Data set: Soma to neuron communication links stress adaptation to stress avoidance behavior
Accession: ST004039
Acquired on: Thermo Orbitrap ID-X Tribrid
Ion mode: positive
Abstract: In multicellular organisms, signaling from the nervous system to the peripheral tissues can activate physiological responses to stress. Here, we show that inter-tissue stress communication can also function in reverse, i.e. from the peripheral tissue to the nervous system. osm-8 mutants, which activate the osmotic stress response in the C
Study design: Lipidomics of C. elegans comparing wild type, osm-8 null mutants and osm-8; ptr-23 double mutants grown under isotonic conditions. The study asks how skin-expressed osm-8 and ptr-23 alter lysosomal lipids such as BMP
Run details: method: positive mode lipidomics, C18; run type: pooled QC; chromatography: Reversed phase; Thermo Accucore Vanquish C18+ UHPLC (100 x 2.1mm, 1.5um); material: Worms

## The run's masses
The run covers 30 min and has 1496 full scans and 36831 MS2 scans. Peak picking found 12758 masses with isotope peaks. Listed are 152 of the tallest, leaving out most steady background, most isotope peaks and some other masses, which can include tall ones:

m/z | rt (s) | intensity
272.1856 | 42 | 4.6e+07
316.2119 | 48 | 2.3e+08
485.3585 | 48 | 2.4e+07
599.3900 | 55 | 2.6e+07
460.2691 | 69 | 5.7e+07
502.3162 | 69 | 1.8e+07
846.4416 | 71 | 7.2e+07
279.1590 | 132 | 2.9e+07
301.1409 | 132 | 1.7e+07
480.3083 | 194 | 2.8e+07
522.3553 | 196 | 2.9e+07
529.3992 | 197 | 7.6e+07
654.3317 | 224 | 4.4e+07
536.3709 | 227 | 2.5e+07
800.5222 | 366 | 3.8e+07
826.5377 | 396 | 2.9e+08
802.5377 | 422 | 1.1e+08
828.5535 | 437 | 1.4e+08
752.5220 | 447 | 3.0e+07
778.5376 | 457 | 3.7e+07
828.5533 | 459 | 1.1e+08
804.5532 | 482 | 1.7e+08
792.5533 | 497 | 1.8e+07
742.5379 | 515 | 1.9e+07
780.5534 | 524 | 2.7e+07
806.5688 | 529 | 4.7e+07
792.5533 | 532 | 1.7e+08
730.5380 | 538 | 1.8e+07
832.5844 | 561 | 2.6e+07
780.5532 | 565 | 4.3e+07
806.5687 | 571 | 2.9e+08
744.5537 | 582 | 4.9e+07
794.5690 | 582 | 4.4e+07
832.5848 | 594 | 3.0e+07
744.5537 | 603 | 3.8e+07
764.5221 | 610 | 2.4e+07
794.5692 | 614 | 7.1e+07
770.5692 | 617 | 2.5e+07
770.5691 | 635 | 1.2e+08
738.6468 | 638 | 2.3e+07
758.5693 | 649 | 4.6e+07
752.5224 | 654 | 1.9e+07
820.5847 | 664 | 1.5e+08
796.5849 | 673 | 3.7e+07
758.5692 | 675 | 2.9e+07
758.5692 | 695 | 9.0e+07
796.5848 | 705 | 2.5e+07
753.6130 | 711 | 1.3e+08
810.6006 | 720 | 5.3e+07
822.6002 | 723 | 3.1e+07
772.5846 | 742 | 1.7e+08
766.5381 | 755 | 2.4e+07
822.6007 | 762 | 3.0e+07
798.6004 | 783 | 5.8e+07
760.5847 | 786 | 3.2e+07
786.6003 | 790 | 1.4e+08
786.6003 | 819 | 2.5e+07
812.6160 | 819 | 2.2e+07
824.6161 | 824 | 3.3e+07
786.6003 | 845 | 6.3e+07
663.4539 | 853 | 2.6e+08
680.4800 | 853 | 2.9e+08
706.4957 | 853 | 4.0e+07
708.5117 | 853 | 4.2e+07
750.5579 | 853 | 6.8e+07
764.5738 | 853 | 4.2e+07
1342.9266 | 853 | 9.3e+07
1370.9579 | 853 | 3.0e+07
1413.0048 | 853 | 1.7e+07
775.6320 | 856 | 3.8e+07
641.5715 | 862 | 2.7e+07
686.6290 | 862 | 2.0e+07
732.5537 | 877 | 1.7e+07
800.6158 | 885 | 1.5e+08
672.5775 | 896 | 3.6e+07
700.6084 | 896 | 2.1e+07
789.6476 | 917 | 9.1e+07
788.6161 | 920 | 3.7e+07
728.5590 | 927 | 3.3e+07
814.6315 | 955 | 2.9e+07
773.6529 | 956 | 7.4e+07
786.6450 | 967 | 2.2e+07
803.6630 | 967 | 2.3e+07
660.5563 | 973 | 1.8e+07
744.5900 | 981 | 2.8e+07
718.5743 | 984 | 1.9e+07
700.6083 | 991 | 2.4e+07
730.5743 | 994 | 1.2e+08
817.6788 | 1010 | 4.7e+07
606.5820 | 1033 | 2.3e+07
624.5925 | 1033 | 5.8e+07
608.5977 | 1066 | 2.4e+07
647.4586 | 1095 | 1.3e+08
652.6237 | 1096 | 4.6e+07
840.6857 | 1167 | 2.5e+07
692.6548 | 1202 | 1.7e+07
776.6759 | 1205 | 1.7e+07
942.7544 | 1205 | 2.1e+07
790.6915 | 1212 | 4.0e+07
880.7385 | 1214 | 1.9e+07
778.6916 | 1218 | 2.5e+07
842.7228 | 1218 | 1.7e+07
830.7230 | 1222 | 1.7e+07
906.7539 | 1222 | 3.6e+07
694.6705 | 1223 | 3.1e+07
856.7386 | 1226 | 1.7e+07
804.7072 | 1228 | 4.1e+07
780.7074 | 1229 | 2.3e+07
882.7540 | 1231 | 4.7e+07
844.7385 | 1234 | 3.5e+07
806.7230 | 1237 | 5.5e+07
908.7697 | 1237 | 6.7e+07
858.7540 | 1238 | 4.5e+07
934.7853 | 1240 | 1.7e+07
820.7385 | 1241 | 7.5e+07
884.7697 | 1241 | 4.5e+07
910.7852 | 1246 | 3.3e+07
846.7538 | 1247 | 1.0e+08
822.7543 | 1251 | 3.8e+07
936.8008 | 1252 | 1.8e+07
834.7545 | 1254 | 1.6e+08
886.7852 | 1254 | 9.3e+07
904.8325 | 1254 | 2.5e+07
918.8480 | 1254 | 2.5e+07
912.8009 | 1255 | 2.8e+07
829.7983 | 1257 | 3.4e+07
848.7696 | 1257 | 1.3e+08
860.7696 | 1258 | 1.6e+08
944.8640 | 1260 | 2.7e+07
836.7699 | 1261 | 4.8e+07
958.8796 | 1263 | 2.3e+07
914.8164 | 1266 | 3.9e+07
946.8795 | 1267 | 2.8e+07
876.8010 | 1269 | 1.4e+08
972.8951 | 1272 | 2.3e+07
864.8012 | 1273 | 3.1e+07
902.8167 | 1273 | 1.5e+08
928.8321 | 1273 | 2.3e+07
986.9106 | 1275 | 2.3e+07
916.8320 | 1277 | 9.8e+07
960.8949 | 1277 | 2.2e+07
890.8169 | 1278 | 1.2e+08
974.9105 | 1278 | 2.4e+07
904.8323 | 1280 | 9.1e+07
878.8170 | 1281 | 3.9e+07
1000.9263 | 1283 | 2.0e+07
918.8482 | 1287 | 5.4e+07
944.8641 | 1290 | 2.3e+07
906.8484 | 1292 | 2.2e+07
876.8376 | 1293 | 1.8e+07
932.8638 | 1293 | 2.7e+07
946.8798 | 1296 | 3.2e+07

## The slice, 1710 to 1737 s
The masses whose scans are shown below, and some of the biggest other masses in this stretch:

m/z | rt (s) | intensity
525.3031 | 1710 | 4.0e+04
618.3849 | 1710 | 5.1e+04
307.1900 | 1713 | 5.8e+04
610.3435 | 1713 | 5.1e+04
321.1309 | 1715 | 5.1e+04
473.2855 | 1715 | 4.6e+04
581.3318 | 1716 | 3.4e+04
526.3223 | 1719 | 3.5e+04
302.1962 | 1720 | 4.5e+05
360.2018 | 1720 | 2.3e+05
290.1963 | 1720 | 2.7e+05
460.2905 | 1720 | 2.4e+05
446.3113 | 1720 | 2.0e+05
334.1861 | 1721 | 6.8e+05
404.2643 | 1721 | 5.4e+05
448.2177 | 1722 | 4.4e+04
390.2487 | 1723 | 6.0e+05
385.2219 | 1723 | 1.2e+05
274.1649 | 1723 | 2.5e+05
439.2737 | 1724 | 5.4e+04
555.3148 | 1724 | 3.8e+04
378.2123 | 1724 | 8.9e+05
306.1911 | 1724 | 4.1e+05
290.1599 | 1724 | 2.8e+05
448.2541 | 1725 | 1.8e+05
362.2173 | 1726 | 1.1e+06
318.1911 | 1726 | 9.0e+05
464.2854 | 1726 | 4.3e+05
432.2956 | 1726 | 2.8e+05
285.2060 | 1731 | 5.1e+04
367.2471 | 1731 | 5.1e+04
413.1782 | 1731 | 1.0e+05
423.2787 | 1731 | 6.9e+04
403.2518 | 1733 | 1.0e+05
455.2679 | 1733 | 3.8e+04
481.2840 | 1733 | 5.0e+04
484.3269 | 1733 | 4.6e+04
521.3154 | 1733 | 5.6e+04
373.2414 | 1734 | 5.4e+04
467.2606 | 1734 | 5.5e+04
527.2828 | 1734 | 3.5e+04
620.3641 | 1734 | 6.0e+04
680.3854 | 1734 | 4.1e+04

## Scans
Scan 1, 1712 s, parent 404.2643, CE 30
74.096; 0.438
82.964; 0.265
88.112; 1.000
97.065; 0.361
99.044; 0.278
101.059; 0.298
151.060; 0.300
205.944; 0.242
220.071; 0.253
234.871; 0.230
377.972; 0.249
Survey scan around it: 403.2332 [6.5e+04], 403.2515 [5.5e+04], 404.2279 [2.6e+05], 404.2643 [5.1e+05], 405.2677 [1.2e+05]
Tentative composition C20H38NO7+. This scan alone may not settle the call.
Annotated peaks:
m/z 74.096 C4H12N+
m/z 88.112 C5H14N+
m/z 97.065 C6H9O+
m/z 99.044 C5H7O2+
m/z 101.059 C5H9O2+
m/z 151.060 C5H11O5+

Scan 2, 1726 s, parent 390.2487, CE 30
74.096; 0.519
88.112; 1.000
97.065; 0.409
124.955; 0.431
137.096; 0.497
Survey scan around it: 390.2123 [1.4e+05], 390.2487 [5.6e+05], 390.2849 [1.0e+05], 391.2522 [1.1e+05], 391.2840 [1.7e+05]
Tentative composition C19H36NO7+. This scan alone may not settle the call.
Annotated peaks:
m/z 74.096 C4H12N+
m/z 88.112 C5H14N+
m/z 97.065 C6H9O+
m/z 137.096 C9H13O+

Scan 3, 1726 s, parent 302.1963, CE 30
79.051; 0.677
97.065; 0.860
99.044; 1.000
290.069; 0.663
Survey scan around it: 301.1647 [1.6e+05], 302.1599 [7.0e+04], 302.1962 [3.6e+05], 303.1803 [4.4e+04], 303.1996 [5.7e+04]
Composition C15H28NO5+; not identified further.
Annotated peaks:
m/z 97.065 C6H9O+
m/z 99.044 C5H7O2+

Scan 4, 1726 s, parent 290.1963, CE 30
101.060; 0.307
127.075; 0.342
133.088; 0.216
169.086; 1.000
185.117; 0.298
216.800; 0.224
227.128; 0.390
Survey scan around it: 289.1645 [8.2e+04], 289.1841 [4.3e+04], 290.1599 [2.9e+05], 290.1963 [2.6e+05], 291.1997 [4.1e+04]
Tentative composition C14H28NO5+. The spectrum may be mixed.
Annotated peaks:
m/z 101.060 C5H9O2+
m/z 127.075 C7H11O2+
m/z 185.117 C10H17O3+
m/z 227.128 C12H19O4+

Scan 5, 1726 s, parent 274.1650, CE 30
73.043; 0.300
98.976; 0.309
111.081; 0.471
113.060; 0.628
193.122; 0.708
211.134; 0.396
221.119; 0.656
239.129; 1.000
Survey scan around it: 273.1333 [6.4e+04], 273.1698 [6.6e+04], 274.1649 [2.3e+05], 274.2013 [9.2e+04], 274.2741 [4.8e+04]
Composition C13H24NO5+; not identified further. This scan alone may not settle the call.

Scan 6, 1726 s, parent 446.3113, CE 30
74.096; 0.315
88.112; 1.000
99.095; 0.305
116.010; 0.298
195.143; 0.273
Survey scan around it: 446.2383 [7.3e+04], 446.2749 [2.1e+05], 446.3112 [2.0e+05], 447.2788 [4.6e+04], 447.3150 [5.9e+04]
Tentative composition C23H44NO7+. This scan alone may not settle the call. The spectrum may be mixed.
Annotated peaks:
m/z 74.096 C4H12N+
m/z 88.112 C5H14N+

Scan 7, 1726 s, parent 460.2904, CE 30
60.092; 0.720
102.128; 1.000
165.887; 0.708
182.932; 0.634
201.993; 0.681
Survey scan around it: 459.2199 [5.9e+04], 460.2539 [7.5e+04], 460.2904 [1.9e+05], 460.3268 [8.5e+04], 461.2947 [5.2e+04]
Tentative composition C23H42NO8+. This scan alone may not settle the call. Much of the strong signal is not assigned to this ion.

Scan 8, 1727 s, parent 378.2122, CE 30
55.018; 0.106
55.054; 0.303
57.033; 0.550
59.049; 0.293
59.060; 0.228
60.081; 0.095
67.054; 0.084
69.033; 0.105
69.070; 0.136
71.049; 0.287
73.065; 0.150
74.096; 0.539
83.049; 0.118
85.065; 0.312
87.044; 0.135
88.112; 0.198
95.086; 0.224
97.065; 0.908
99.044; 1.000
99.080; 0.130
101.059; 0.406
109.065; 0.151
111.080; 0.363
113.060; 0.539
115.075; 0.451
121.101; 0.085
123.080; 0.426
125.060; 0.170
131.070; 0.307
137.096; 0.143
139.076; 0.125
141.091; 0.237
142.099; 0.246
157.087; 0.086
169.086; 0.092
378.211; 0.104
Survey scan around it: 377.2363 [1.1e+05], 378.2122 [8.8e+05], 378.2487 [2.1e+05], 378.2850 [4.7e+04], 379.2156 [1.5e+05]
Composition C17H32NO8+; not identified further.
Annotated peaks:
m/z 55.018 C3H3O+
m/z 55.054 C4H7+
m/z 57.033 C3H5O+
m/z 59.049 C3H7O+
m/z 67.054 C5H7+
m/z 69.033 C4H5O+
m/z 69.070 C5H9+
m/z 71.049 C4H7O+
m/z 73.065 C4H9O+
m/z 83.049 C5H7O+
m/z 85.065 C5H9O+
m/z 87.044 C4H7O2+
m/z 95.086 C7H11+
m/z 97.065 C6H9O+
m/z 99.044 C5H7O2+
m/z 99.080 C6H11O+
m/z 101.059 C5H9O2+
m/z 109.065 C7H9O+
m/z 111.080 C7H11O+
m/z 113.060 C6H9O2+
m/z 115.075 C6H11O2+
m/z 121.101 C9H13+
m/z 123.080 C8H11O+
m/z 125.060 C7H9O2+
m/z 131.070 C6H11O3+
m/z 137.096 C9H13O+
m/z 139.076 C8H11O2+
m/z 141.091 C8H13O2+
m/z 169.086 C9H13O3+
m/z 378.211 C17H32NO8+ precursor

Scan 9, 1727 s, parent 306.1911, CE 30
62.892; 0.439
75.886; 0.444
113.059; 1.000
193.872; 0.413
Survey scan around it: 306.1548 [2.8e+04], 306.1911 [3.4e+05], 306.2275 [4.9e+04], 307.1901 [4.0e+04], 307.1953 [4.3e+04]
Tentative composition C14H28NO6+. Much of the strong signal is not assigned to this ion.

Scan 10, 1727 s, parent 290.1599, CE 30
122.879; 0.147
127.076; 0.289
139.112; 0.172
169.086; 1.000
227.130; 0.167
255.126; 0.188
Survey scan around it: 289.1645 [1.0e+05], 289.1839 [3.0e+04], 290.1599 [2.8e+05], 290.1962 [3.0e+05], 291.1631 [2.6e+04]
Composition C13H24NO6+; not identified further.
Annotated peaks:
m/z 127.076 C7H11O2+
m/z 139.112 C9H15O+
m/z 169.086 C9H13O3+

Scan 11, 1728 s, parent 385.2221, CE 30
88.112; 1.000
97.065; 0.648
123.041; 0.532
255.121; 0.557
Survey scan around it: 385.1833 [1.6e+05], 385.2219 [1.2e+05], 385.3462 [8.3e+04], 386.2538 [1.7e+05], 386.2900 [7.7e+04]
Tentative composition C20H33O7+. This scan alone may not settle the call. Much of the strong signal is not assigned to this ion. The spectrum may be mixed.

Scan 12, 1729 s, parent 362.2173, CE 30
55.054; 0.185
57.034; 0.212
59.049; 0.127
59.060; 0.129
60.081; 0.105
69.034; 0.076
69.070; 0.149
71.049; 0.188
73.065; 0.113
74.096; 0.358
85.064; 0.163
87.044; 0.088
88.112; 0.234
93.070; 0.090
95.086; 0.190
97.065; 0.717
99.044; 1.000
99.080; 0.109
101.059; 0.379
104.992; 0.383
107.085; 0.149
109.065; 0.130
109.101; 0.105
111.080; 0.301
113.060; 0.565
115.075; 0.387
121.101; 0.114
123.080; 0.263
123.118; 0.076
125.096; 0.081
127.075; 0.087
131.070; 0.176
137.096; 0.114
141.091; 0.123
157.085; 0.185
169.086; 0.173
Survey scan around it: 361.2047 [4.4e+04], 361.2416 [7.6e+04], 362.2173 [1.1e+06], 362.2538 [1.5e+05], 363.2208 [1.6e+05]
Tentative composition C17H32NO7+.
Annotated peaks:
m/z 55.054 C4H7+
m/z 57.034 C3H5O+
m/z 59.049 C3H7O+
m/z 69.034 C4H5O+
m/z 69.070 C5H9+
m/z 71.049 C4H7O+
m/z 73.065 C4H9O+
m/z 85.064 C5H9O+
m/z 87.044 C4H7O2+
m/z 93.070 C7H9+
m/z 95.086 C7H11+
m/z 97.065 C6H9O+
m/z 99.044 C5H7O2+
m/z 99.080 C6H11O+
m/z 101.059 C5H9O2+
m/z 107.085 C8H11+
m/z 109.065 C7H9O+
m/z 109.101 C8H13+
m/z 111.080 C7H11O+
m/z 113.060 C6H9O2+
m/z 115.075 C6H11O2+
m/z 121.101 C9H13+
m/z 123.080 C8H11O+
m/z 123.118 C9H15+
m/z 125.096 C8H13O+
m/z 127.075 C7H11O2+
m/z 131.070 C6H11O3+
m/z 137.096 C9H13O+
m/z 141.091 C8H13O2+
m/z 157.085 C8H13O3+
m/z 169.086 C9H13O3+

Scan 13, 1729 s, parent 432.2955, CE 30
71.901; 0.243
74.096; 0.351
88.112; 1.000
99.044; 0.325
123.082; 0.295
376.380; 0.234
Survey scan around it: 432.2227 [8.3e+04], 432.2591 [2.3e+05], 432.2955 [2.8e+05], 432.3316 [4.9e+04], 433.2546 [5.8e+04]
Tentative composition C22H42NO7+. This scan alone may not settle the call. The spectrum may be mixed.
Annotated peaks:
m/z 74.096 C4H12N+
m/z 88.112 C5H14N+
m/z 99.044 C5H7O2+

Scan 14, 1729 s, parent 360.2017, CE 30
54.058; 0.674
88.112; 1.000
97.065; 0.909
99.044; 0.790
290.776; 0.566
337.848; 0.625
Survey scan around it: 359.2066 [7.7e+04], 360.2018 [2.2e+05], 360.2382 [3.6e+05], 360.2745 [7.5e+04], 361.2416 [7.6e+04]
Tentative composition C17H30NO7+. This scan alone may not settle the call. The spectrum may be mixed.
Annotated peaks:
m/z 88.112 C5H14N+
m/z 97.065 C6H9O+
m/z 99.044 C5H7O2+

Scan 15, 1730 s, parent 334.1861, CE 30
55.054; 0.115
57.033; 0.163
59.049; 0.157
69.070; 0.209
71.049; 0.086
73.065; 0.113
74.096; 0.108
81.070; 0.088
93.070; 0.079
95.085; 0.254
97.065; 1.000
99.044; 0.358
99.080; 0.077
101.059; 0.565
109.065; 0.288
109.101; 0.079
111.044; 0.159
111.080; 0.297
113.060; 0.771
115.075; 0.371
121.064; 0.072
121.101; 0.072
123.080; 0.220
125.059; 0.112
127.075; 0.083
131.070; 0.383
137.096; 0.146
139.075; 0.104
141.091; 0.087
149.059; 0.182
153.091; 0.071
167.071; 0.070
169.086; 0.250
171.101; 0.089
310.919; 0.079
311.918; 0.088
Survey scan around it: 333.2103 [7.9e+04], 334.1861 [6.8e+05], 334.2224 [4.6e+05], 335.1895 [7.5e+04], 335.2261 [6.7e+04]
Composition C15H28NO7+; not identified further.
Annotated peaks:
m/z 55.054 C4H7+
m/z 57.033 C3H5O+
m/z 59.049 C3H7O+
m/z 69.070 C5H9+
m/z 71.049 C4H7O+
m/z 73.065 C4H9O+
m/z 81.070 C6H9+
m/z 93.070 C7H9+
m/z 95.085 C7H11+
m/z 97.065 C6H9O+
m/z 99.044 C5H7O2+
m/z 99.080 C6H11O+
m/z 101.059 C5H9O2+
m/z 109.065 C7H9O+
m/z 109.101 C8H13+
m/z 111.044 C6H7O2+
m/z 111.080 C7H11O+
m/z 113.060 C6H9O2+
m/z 115.075 C6H11O2+
m/z 121.064 C8H9O+
m/z 121.101 C9H13+
m/z 123.080 C8H11O+
m/z 125.059 C7H9O2+
m/z 127.075 C7H11O2+
m/z 131.070 C6H11O3+
m/z 137.096 C9H13O+
m/z 139.075 C8H11O2+
m/z 141.091 C8H13O2+
m/z 149.059 C9H9O2+
m/z 153.091 C9H13O2+
m/z 167.071 C9H11O3+
m/z 169.086 C9H13O3+
m/z 171.101 C9H15O3+

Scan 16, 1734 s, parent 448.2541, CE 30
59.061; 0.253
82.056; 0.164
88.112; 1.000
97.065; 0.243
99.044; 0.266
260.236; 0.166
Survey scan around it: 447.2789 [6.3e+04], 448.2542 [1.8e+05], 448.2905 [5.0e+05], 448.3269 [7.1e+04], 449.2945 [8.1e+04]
Small ions: 99.044 C5H7O2+, 97.065 C6H9O+, 88.112 C5H14N+, 59.061 C2H7N2+. The spectrum may be mixed.

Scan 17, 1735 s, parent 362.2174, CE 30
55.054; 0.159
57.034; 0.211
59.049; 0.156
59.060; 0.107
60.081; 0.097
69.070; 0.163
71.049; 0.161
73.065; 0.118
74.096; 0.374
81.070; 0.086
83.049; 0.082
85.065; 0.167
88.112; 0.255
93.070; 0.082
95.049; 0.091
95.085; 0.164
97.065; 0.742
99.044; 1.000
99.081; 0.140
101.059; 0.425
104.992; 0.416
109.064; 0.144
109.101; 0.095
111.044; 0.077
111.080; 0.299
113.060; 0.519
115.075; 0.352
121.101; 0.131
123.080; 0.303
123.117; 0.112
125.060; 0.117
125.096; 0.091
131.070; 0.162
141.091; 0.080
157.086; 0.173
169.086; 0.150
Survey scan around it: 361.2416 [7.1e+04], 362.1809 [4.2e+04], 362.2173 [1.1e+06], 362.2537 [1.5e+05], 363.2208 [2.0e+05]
Tentative composition C17H32NO7+.
Annotated peaks:
m/z 55.054 C4H7+
m/z 57.034 C3H5O+
m/z 59.049 C3H7O+
m/z 60.081 C3H10N+
m/z 69.070 C5H9+
m/z 71.049 C4H7O+
m/z 73.065 C4H9O+
m/z 74.096 C4H12N+
m/z 81.070 C6H9+
m/z 83.049 C5H7O+
m/z 85.065 C5H9O+
m/z 88.112 C5H14N+
m/z 93.070 C7H9+
m/z 95.049 C6H7O+
m/z 95.085 C7H11+
m/z 97.065 C6H9O+
m/z 99.044 C5H7O2+
m/z 99.081 C6H11O+
m/z 101.059 C5H9O2+
m/z 109.064 C7H9O+
m/z 109.101 C8H13+
m/z 111.044 C6H7O2+
m/z 111.080 C7H11O+
m/z 113.060 C6H9O2+
m/z 115.075 C6H11O2+
m/z 121.101 C9H13+
m/z 123.080 C8H11O+
m/z 123.117 C9H15+
m/z 125.060 C7H9O2+
m/z 125.096 C8H13O+
m/z 131.070 C6H11O3+
m/z 141.091 C8H13O2+
m/z 157.086 C8H13O3+
m/z 169.086 C9H13O3+
Possible structures for C17H28O7 [M+NH4]+ (probability):
15% Monic acid A, CC(=CC(=O)O)CC1OCC(CC2OC2C(C)C(C)O)C(O)C1O
85% other

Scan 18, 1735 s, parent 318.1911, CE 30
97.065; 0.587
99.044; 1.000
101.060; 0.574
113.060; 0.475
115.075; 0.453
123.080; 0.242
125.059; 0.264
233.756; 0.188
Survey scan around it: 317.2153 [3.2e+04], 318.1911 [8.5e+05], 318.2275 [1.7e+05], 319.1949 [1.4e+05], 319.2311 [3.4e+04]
C15H28NO6+; most likely C15H24O6 as [M+NH4]+. No structure assigned.
Annotated peaks:
m/z 97.065 C6H9O+
m/z 99.044 C5H7O2+
m/z 101.060 C5H9O2+
m/z 113.060 C6H9O2+
m/z 115.075 C6H11O2+
m/z 123.080 C8H11O+
m/z 125.059 C7H9O2+

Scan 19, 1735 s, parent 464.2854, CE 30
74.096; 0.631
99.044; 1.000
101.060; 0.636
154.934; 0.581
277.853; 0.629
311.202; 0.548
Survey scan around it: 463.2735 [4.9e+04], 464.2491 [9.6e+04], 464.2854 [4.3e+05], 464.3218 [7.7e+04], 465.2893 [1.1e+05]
Tentative composition C22H42NO9+. This scan alone may not settle the call.
Annotated peaks:
m/z 99.044 C5H7O2+
m/z 101.060 C5H9O2+

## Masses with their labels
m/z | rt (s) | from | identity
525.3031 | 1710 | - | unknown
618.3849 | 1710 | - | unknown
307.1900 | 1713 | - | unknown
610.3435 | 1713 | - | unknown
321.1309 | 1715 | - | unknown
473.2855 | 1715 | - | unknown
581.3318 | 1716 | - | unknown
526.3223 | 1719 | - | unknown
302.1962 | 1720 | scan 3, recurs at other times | C15H28NO5+ (perhaps background, or a peak's tail)
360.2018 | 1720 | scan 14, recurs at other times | tentatively C17H30NO7+ (the spectrum may be mixed) (perhaps background, or a peak's tail)
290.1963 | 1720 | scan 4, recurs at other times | tentatively C14H28NO5+ (the spectrum may be mixed) (perhaps background, or a peak's tail)
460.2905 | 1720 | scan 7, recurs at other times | tentatively C23H42NO8+ (the spectrum may be mixed) (perhaps background, or a peak's tail)
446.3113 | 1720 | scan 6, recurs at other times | tentatively C23H44NO7+ (the spectrum may be mixed) (perhaps background, or a peak's tail)
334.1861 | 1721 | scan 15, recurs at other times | C15H28NO7+ (perhaps background, or a peak's tail)
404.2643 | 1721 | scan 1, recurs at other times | tentatively C20H38NO7+ (perhaps background, or a peak's tail)
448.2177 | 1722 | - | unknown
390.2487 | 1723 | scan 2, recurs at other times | tentatively C19H36NO7+ (perhaps background, or a peak's tail)
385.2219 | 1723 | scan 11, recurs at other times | tentatively C20H33O7+ (the spectrum may be mixed) (perhaps background, or a peak's tail)
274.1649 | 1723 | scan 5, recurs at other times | probably C13H24NO5+ (perhaps background, or a peak's tail)
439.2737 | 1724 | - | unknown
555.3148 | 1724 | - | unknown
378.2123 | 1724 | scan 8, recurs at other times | C17H32NO8+ (perhaps background, or a peak's tail)
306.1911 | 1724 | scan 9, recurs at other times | tentatively C14H28NO6+ (the spectrum may be mixed) (perhaps background, or a peak's tail)
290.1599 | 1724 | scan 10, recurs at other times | C13H24NO6+ (perhaps background, or a peak's tail)
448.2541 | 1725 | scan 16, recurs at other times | unknown (perhaps background, or a peak's tail)
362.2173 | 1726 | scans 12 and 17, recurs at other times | tentatively C17H32NO7+ (perhaps background, or a peak's tail)
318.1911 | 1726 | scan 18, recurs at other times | probably C15H24O6 [M+NH4]+ (perhaps background, or a peak's tail)
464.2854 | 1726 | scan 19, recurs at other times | tentatively C22H42NO9+ (perhaps background, or a peak's tail)
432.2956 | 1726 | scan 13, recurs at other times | tentatively C22H42NO7+ (the spectrum may be mixed) (perhaps background, or a peak's tail)
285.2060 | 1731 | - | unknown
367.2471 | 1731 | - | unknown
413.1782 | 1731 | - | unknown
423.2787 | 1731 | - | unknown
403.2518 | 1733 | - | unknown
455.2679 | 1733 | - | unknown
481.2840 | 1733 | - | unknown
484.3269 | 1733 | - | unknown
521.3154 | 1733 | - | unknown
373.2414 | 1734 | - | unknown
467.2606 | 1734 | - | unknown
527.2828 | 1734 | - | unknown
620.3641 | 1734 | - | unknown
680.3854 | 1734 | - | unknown